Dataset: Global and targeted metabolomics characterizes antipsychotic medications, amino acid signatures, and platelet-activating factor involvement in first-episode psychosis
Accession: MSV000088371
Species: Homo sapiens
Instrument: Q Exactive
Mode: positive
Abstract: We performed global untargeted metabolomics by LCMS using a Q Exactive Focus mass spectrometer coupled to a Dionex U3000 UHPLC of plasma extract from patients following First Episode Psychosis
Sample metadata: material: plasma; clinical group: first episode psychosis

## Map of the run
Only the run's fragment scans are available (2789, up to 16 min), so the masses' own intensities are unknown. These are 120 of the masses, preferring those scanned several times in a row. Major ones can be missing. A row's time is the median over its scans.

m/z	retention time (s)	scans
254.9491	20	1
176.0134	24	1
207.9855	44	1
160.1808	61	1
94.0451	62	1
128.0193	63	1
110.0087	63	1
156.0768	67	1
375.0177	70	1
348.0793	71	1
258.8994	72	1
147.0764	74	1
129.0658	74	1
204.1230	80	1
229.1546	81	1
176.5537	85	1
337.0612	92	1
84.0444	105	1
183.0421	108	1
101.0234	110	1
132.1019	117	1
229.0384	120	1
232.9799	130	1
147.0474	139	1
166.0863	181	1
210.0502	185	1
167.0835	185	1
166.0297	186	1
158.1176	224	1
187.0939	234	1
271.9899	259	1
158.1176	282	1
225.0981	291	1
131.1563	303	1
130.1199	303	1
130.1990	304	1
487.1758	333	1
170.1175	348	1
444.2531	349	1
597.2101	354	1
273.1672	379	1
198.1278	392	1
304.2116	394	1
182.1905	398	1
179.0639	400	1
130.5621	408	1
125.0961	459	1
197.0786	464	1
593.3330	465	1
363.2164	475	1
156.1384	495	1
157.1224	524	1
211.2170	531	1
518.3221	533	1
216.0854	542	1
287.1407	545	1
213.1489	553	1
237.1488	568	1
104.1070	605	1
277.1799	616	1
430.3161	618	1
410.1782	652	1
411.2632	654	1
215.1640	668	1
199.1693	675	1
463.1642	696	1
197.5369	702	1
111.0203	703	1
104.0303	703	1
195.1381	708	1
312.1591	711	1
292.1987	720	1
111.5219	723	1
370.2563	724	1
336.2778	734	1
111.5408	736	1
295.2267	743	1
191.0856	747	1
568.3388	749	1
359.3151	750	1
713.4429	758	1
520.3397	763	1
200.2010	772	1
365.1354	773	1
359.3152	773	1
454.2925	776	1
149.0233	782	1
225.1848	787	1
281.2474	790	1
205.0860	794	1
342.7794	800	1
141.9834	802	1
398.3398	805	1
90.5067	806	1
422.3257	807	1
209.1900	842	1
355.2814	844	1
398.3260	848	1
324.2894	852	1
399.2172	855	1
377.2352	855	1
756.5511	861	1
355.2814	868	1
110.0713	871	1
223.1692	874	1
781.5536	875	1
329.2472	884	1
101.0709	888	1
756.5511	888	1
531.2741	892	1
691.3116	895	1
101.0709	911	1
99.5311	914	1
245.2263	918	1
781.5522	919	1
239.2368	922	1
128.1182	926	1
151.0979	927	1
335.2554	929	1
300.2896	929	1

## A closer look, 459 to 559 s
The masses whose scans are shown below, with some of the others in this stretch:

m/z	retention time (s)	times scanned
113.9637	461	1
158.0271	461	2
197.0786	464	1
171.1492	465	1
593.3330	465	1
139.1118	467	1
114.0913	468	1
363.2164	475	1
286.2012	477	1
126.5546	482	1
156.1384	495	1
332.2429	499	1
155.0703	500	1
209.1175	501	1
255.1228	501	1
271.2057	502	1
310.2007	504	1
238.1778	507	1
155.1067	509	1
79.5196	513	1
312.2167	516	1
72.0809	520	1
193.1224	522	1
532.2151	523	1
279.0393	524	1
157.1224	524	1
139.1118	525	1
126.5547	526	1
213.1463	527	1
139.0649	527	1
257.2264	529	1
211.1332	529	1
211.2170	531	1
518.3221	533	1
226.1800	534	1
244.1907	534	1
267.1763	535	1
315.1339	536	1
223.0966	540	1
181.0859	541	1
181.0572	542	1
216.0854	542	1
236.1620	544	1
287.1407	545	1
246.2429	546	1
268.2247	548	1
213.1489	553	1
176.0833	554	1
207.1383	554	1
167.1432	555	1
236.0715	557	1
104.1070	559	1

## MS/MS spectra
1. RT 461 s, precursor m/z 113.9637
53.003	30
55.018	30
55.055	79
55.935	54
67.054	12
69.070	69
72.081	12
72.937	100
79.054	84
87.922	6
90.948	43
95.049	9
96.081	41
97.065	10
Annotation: Probably not a sample metabolite as such: iron adduct ion, FeC2H4NO+. Estimated probability 0.93.

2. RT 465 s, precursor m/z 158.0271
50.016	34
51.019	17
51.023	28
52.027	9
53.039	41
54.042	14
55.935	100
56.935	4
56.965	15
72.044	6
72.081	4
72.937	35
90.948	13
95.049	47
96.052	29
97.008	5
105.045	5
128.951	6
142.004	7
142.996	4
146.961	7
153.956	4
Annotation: The ion is C6H8NO2S+. This scan alone may not settle the call. Much of the strong signal is not assigned to this ion.

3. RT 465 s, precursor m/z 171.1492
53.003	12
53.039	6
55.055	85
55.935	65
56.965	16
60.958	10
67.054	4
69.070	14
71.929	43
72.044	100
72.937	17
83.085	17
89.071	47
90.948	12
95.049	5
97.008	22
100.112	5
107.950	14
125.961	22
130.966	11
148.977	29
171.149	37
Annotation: Ion C9H19N2O+, likely [M+H]+ of C9H18N2O; structure open. Estimated probability 0.94.
Assigned peaks: 171.149 C9H19N2O+ (precursor); 100.112 C6H14N+ loss of C3H5NO; 89.071 C3H9N2O+ loss of C6H10; 83.085 C6H11+ loss of C3H8N2O; 72.044 C3H6NO+ loss of C6H13N; 69.070 C5H9+; 67.054 C5H7+; 55.055 C4H7+; 53.039 C4H5+; 53.003 C3HO+
Ranked candidates for C9H18N2O [M+H]+: 3-Cyclohexyl-1,1-dimethylurea, CN(C)C(=O)NC1CCCCC1: 31%; N,N,4,4,6-pentamethyl-5,6-dihydro-1,3-oxazin-2-amine, CC1CC(C)(C)N=C(N(C)C)O1: 3%; not listed: 66%

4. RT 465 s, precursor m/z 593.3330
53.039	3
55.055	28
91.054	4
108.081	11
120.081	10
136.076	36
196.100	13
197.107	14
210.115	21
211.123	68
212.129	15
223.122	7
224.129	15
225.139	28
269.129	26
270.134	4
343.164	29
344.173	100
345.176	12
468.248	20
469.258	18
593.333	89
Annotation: By mass alone: 136.076 C8H10NO+, 120.081 C8H10N+, 108.081 C7H10N+, 55.055 C4H7+. Formula candidates: C33H45N4O6+ 0.10.

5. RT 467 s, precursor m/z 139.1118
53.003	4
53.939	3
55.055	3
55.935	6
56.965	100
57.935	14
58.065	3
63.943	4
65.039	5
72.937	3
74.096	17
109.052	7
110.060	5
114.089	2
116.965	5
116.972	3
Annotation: Best ion formula, uncertain: C9H15O+. Much of the strong signal is not assigned to this ion.

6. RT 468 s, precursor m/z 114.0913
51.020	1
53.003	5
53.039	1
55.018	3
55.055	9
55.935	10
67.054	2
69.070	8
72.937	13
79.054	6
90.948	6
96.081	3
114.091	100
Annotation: The ion is C6H12NO+. Estimated probability 1.00.
Assigned peaks: 114.091 C6H12NO+ (precursor); 96.081 C6H10N+ loss of H2O; 79.054 C6H7+ loss of H2O + NH3; 69.070 C5H9+ loss of CH3NO; 67.054 C5H7+ loss of CH5NO; 55.055 C4H7+ loss of C2H5NO; 55.018 C3H3O+ loss of C3H9N; 53.039 C4H5+ loss of C2H7NO; 53.003 C3HO+

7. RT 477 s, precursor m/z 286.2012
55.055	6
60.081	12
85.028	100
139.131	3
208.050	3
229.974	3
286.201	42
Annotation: The ion is C15H28NO4+. Estimated probability 1.00.
Assigned peaks: 286.201 C15H28NO4+ (precursor); 85.028 C4H5O2+; 60.081 C3H10N+; 55.055 C4H7+

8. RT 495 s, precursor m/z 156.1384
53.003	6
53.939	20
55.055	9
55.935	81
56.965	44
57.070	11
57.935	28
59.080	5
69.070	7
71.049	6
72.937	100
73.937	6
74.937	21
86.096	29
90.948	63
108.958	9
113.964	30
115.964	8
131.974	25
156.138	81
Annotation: Best ion formula, uncertain: C9H18NO+. The call may need more than this one scan. Much of the strong signal is not assigned to this ion.

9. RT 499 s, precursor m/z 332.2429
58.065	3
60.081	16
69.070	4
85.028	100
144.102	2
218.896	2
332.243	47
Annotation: Level 3: CAR 10:0;O | C17H33NO5 | [M+H]+.
Assigned peaks: 332.243 C17H34NO5+ (precursor); 85.028 C4H5O2+; 60.081 C3H10N+

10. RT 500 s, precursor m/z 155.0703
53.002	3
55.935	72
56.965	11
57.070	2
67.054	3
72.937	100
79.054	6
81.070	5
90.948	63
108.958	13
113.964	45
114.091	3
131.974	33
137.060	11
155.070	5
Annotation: Best ion formula, uncertain: C8H11O3+. The call may need more than this one scan. Much of the strong signal is not assigned to this ion.

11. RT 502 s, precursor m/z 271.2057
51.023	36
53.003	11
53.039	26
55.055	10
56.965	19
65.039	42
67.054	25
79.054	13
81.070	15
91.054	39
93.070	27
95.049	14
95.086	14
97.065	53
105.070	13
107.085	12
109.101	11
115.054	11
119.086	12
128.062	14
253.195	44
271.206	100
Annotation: The ion is C19H27O+. Estimated probability 1.00.
Assigned peaks: 271.206 C19H27O+ (precursor); 253.195 C19H25+ loss of H2O; 128.062 C10H8+•; 119.086 C9H11+; 115.054 C9H7+; 109.101 C8H13+; 107.085 C8H11+; 105.070 C8H9+; 97.065 C6H9O+; 95.086 C7H11+; 95.049 C6H7O+; 93.070 C7H9+; 91.054 C7H7+; 81.070 C6H9+; 79.054 C6H7+; 67.054 C5H7+; 65.039 C5H5+; 55.055 C4H7+; 53.039 C4H5+; 53.003 C3HO+; 51.023 C4H3+
Ranked candidates for C19H26O [M+H]+: CC12CCC3C(C=CC4=CCCCC43C)C1CCC2=O: 26%; not listed: 74%

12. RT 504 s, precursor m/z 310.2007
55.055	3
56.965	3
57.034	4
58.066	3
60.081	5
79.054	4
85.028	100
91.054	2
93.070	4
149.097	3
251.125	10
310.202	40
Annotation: The ion is C17H28NO4+. Estimated probability 0.94.
Assigned peaks: 310.202 C17H28NO4+ (precursor); 93.070 C7H9+; 85.028 C4H5O2+; 79.054 C6H7+; 60.081 C3H10N+

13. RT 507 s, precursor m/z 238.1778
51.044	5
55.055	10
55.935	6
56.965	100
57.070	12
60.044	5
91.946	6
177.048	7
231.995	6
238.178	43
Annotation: By mass alone: 60.044 C2H6NO+, 57.070 C4H9+, 55.055 C4H7+.

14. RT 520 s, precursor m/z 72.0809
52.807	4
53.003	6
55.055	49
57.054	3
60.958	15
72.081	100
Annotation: The ion is C4H10N+. Estimated probability 1.00.
Assigned peaks: 72.081 C4H10N+ (precursor); 55.055 C4H7+ loss of NH3

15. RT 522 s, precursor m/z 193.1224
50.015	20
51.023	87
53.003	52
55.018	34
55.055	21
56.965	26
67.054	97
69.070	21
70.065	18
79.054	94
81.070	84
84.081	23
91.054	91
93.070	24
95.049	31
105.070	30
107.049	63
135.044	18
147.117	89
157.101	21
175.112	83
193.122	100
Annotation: Formula only (level 4): ion C12H17O2+; adduct uncertain.
Assigned peaks: 193.122 C12H17O2+ (precursor); 175.112 C12H15O+ loss of H2O; 157.101 C12H13+ loss of 2 H2O; 147.117 C11H15+ loss of CH2O2; 135.044 C8H7O2+ loss of C4H10; 107.049 C7H7O+ loss of C5H10O; 105.070 C8H9+ loss of C4H8O2; 95.049 C6H7O+ loss of C6H10O; 93.070 C7H9+; 91.054 C7H7+; 81.070 C6H9+; 79.054 C6H7+; 69.070 C5H9+; 67.054 C5H7+; 55.055 C4H7+; 55.018 C3H3O+; 53.003 C3HO+; 51.023 C4H3+; 50.015 C4H2+•

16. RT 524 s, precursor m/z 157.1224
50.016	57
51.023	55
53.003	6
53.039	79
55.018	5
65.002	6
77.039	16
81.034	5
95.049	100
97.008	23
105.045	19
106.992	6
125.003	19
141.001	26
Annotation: Ion C9H17O2+, likely [M+H]+ of C9H16O2; structure open. Estimated probability 0.82.
Assigned peaks: 95.049 C6H7O+; 81.034 C5H5O+; 77.039 C6H5+; 55.018 C3H3O+; 53.039 C4H5+; 53.003 C3HO+; 51.023 C4H3+; 50.016 C4H2+•

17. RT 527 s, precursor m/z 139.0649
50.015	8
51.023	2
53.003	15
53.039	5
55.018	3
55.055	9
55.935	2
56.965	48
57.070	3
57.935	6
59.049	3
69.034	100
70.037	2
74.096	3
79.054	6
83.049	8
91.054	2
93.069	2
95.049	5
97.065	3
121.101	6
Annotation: No annotation.

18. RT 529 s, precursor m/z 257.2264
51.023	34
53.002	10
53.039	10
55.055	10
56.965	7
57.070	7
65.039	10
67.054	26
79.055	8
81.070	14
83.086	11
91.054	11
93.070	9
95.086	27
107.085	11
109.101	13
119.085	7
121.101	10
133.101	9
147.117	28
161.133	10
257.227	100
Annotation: The ion is C19H29+. Estimated probability 1.00.
Assigned peaks: 257.227 C19H29+ (precursor); 161.133 C12H17+ loss of C7H12; 147.117 C11H15+; 133.101 C10H13+; 121.101 C9H13+; 119.085 C9H11+; 109.101 C8H13+; 107.085 C8H11+; 95.086 C7H11+; 93.070 C7H9+; 91.054 C7H7+; 83.086 C6H11+; 81.070 C6H9+; 79.055 C6H7+; 67.054 C5H7+; 65.039 C5H5+; 57.070 C4H9+; 55.055 C4H7+; 53.039 C4H5+; 51.023 C4H3+
Ranked candidates: Androstane-3,17-diol, CC12CCC3C(CCC4CC(O)CCC43C)C1CCC2O as [M+H-2H2O]+: 20%; CC12C=CCC1C1CC=C3CCCCC3(C)C1CC2 as [M+H]+: 12%; Androstenol, CC12C=CCC1C1CCC3CC(O)CCC3(C)C1CC2 as [M+H-H2O]+: 9%; CC12CCCC=C1CCC1C2CCC2(C)C(O)CCC12 as [M+H-H2O]+: 6%; CC12CCCC1C1C(O)C=C3CCCCC3(C)C1CC2 as [M+H-H2O]+: 5%; not listed: 48%

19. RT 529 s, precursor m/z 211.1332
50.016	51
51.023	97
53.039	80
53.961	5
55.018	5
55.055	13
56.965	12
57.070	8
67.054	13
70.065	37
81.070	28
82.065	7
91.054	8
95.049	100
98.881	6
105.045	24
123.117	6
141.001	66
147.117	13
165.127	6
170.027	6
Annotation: Mass differences fit CH2O2 + H2O to 147.117. By mass alone: 147.117 C11H15+, 123.117 C9H15+, 95.049 C6H7O+, 91.054 C7H7+, 81.070 C6H9+, 67.054 C5H7+, 57.070 C4H9+, 55.055 C4H7+, 53.039 C4H5+, 51.023 C4H3+.

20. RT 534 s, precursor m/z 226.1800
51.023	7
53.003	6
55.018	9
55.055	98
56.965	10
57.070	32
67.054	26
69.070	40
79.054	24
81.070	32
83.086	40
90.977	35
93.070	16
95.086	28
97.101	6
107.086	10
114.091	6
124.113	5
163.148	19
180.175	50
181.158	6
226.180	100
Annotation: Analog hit: FA 13:1;O2 | [M+H-H2O]+ | delta -0.9840 | +HN -O. Ion formula C13H24NO2+. Suggests O replaced by NH (such as acid to amide). The formula is firmer than the structure.
Assigned peaks: 226.180 C13H24NO2+ (precursor); 181.158 C12H21O+ loss of CH3NO; 180.175 C12H22N+ loss of CH2O2; 163.148 C12H19+ loss of CH5NO2; 124.113 C8H14N+; 114.091 C6H12NO+; 107.086 C8H11+; 97.101 C7H13+; 95.086 C7H11+; 93.070 C7H9+; 83.086 C6H11+; 81.070 C6H9+; 79.054 C6H7+; 69.070 C5H9+; 67.054 C5H7+; 57.070 C4H9+; 55.055 C4H7+; 55.018 C3H3O+; 53.003 C3HO+

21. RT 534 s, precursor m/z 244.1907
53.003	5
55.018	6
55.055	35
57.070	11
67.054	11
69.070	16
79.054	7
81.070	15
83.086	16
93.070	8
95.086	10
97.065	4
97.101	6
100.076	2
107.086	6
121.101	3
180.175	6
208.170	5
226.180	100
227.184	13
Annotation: Level 3: related to the [M+H]+ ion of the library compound, CCCC(C)CC(CN)CC(=O)O, with +C3H4O (+56.0262 Da). Formula C13H25NO3, [M+H]+. The scaffold is a hypothesis.
Assigned peaks: 226.180 C13H24NO2+ loss of H2O; 208.170 C13H22NO+ loss of 2 H2O; 107.086 C8H11+; 100.076 C5H10NO+; 97.065 C6H9O+; 95.086 C7H11+; 93.070 C7H9+; 83.086 C6H11+; 81.070 C6H9+; 79.054 C6H7+; 69.070 C5H9+; 67.054 C5H7+; 57.070 C4H9+; 55.055 C4H7+; 55.018 C3H3O+

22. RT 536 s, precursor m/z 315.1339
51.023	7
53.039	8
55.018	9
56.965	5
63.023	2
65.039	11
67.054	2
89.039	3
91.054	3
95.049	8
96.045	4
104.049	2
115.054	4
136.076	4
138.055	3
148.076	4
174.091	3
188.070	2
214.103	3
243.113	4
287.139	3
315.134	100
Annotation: Ion C17H19N2O4+, likely [M+H]+ of C17H18N2O4; structure open. Estimated probability 0.80.
Assigned peaks: 315.134 C17H19N2O4+ (precursor); 287.139 C16H19N2O3+ loss of CO; 243.113 C14H15N2O2+ loss of C3H4O2; 188.070 C11H10NO2+; 174.091 C11H12NO+; 148.076 C9H10NO+; 138.055 C7H8NO2+; 136.076 C8H10NO+; 115.054 C9H7+; 104.049 C7H6N+; 96.045 C5H6NO+; 95.049 C6H7O+; 91.054 C7H7+; 89.039 C7H5+; 67.054 C5H7+; 65.039 C5H5+; 63.023 C5H3+; 55.018 C3H3O+; 53.039 C4H5+; 51.023 C4H3+

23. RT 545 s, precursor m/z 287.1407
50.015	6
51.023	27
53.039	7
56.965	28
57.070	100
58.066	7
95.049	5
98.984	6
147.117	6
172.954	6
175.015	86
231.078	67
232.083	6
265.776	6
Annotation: Ion C14H24O4P+, likely [M+H]+ of C14H23O4P; structure open. Estimated probability 0.98.
Assigned peaks: 231.078 C10H16O4P+ loss of C4H8; 175.015 C6H8O4P+; 147.117 C11H15+; 98.984 H4O4P+; 95.049 C6H7O+; 57.070 C4H9+; 53.039 C4H5+; 51.023 C4H3+
Ranked candidates for C14H23O4P [M+H]+: (2,4-ditert-butylphenyl) dihydrogen phosphate, CC(C)(C)c1ccc(OP(=O)(O)O)c(C(C)(C)C)c1: 33%; (3,5-ditert-butylphenyl) dihydrogen phosphate, CC(C)(C)c1cc(OP(=O)(O)O)cc(C(C)(C)C)c1: 5%; not listed: 62%

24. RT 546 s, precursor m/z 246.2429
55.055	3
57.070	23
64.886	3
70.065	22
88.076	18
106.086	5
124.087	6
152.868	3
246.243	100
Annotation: The ion is C14H32NO2+. Estimated probability 1.00.
Assigned peaks: 246.243 C14H32NO2+ (precursor); 57.070 C4H9+; 55.055 C4H7+

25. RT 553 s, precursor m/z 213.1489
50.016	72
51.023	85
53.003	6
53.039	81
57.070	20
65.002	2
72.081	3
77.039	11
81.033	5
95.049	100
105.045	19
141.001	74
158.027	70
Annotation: Formula candidates: C12H21O3+ 0.60. Assuming C12H21O3+: assigned product ions: 95.049 C6H7O+, 81.033 C5H5O+, 77.039 C6H5+, 57.070 C4H9+, 53.039 C4H5+, 53.003 C3HO+, 51.023 C4H3+.

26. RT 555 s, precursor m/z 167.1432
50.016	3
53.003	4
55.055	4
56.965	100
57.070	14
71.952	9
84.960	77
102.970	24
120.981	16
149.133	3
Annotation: Best ion formula, uncertain: C11H19O+. This ion alone may not settle the call. Much of the strong signal is not assigned to this ion.

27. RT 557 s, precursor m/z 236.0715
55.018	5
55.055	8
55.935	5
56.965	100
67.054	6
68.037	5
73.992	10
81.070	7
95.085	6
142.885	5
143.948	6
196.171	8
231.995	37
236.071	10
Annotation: Probably not a sample metabolite as such: calcium adduct ion, CaC12H15NNa+. Estimated probability 0.55.

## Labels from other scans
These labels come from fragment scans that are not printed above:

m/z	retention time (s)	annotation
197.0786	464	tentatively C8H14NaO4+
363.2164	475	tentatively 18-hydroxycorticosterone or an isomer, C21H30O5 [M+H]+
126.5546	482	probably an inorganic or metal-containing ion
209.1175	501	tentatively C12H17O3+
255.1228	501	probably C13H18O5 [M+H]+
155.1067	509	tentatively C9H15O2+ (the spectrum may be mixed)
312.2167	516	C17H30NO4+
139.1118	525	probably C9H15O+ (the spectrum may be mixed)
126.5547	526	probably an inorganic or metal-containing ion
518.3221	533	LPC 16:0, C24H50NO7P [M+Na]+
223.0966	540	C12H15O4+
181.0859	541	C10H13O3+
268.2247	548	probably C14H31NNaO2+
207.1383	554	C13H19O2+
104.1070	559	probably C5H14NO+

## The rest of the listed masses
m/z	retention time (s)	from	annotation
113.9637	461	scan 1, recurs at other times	probably an iron adduct ion (perhaps background, or a peak's tail)
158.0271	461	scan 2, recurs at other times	probably C6H8NO2S+ (the spectrum may be mixed) (perhaps background, or a peak's tail)
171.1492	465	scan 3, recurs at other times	probably C9H18N2O [M+H]+ (perhaps background, or a peak's tail)
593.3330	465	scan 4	unlabelled
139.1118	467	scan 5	tentatively C9H15O+ (the spectrum may be mixed)
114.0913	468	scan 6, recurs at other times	C6H12NO+ (perhaps background, or a peak's tail)
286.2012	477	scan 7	C15H28NO4+
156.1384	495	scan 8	tentatively C9H18NO+ (the spectrum may be mixed)
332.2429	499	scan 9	CAR 10:0;O, C17H33NO5 [M+H]+
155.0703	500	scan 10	tentatively C8H11O3+ (the spectrum may be mixed)
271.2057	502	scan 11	C19H27O+
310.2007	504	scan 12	C17H28NO4+
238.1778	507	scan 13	unlabelled
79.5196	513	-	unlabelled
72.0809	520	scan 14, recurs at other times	C4H10N+ (perhaps background, or a peak's tail)
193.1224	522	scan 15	C12H17O2+
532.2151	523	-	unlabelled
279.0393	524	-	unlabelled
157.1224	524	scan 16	probably C9H16O2 [M+H]+
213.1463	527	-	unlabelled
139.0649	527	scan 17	unlabelled
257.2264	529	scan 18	C19H29+
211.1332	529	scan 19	unlabelled
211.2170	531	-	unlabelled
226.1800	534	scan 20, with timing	probably [M+H-H2O]+ of the molecule that gives 244.1907 (C13H25NO3)
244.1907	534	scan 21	probably C13H25NO3 [M+H]+
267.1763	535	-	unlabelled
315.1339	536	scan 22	probably C17H18N2O4 [M+H]+
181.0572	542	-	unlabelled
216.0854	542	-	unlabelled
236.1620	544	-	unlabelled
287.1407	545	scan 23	probably C14H23O4P [M+H]+
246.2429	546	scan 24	C14H32NO2+
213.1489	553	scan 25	unlabelled
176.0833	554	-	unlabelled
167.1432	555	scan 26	tentatively C11H19O+ (the spectrum may be mixed)
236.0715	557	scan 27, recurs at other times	probably a calcium adduct ion (perhaps background, or a peak's tail)

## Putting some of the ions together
- At 534 s, 2 masses probably come from one molecule, C13H25NO3: 244.1907 [M+H]+ and 226.1800 [M+H-H2O]+.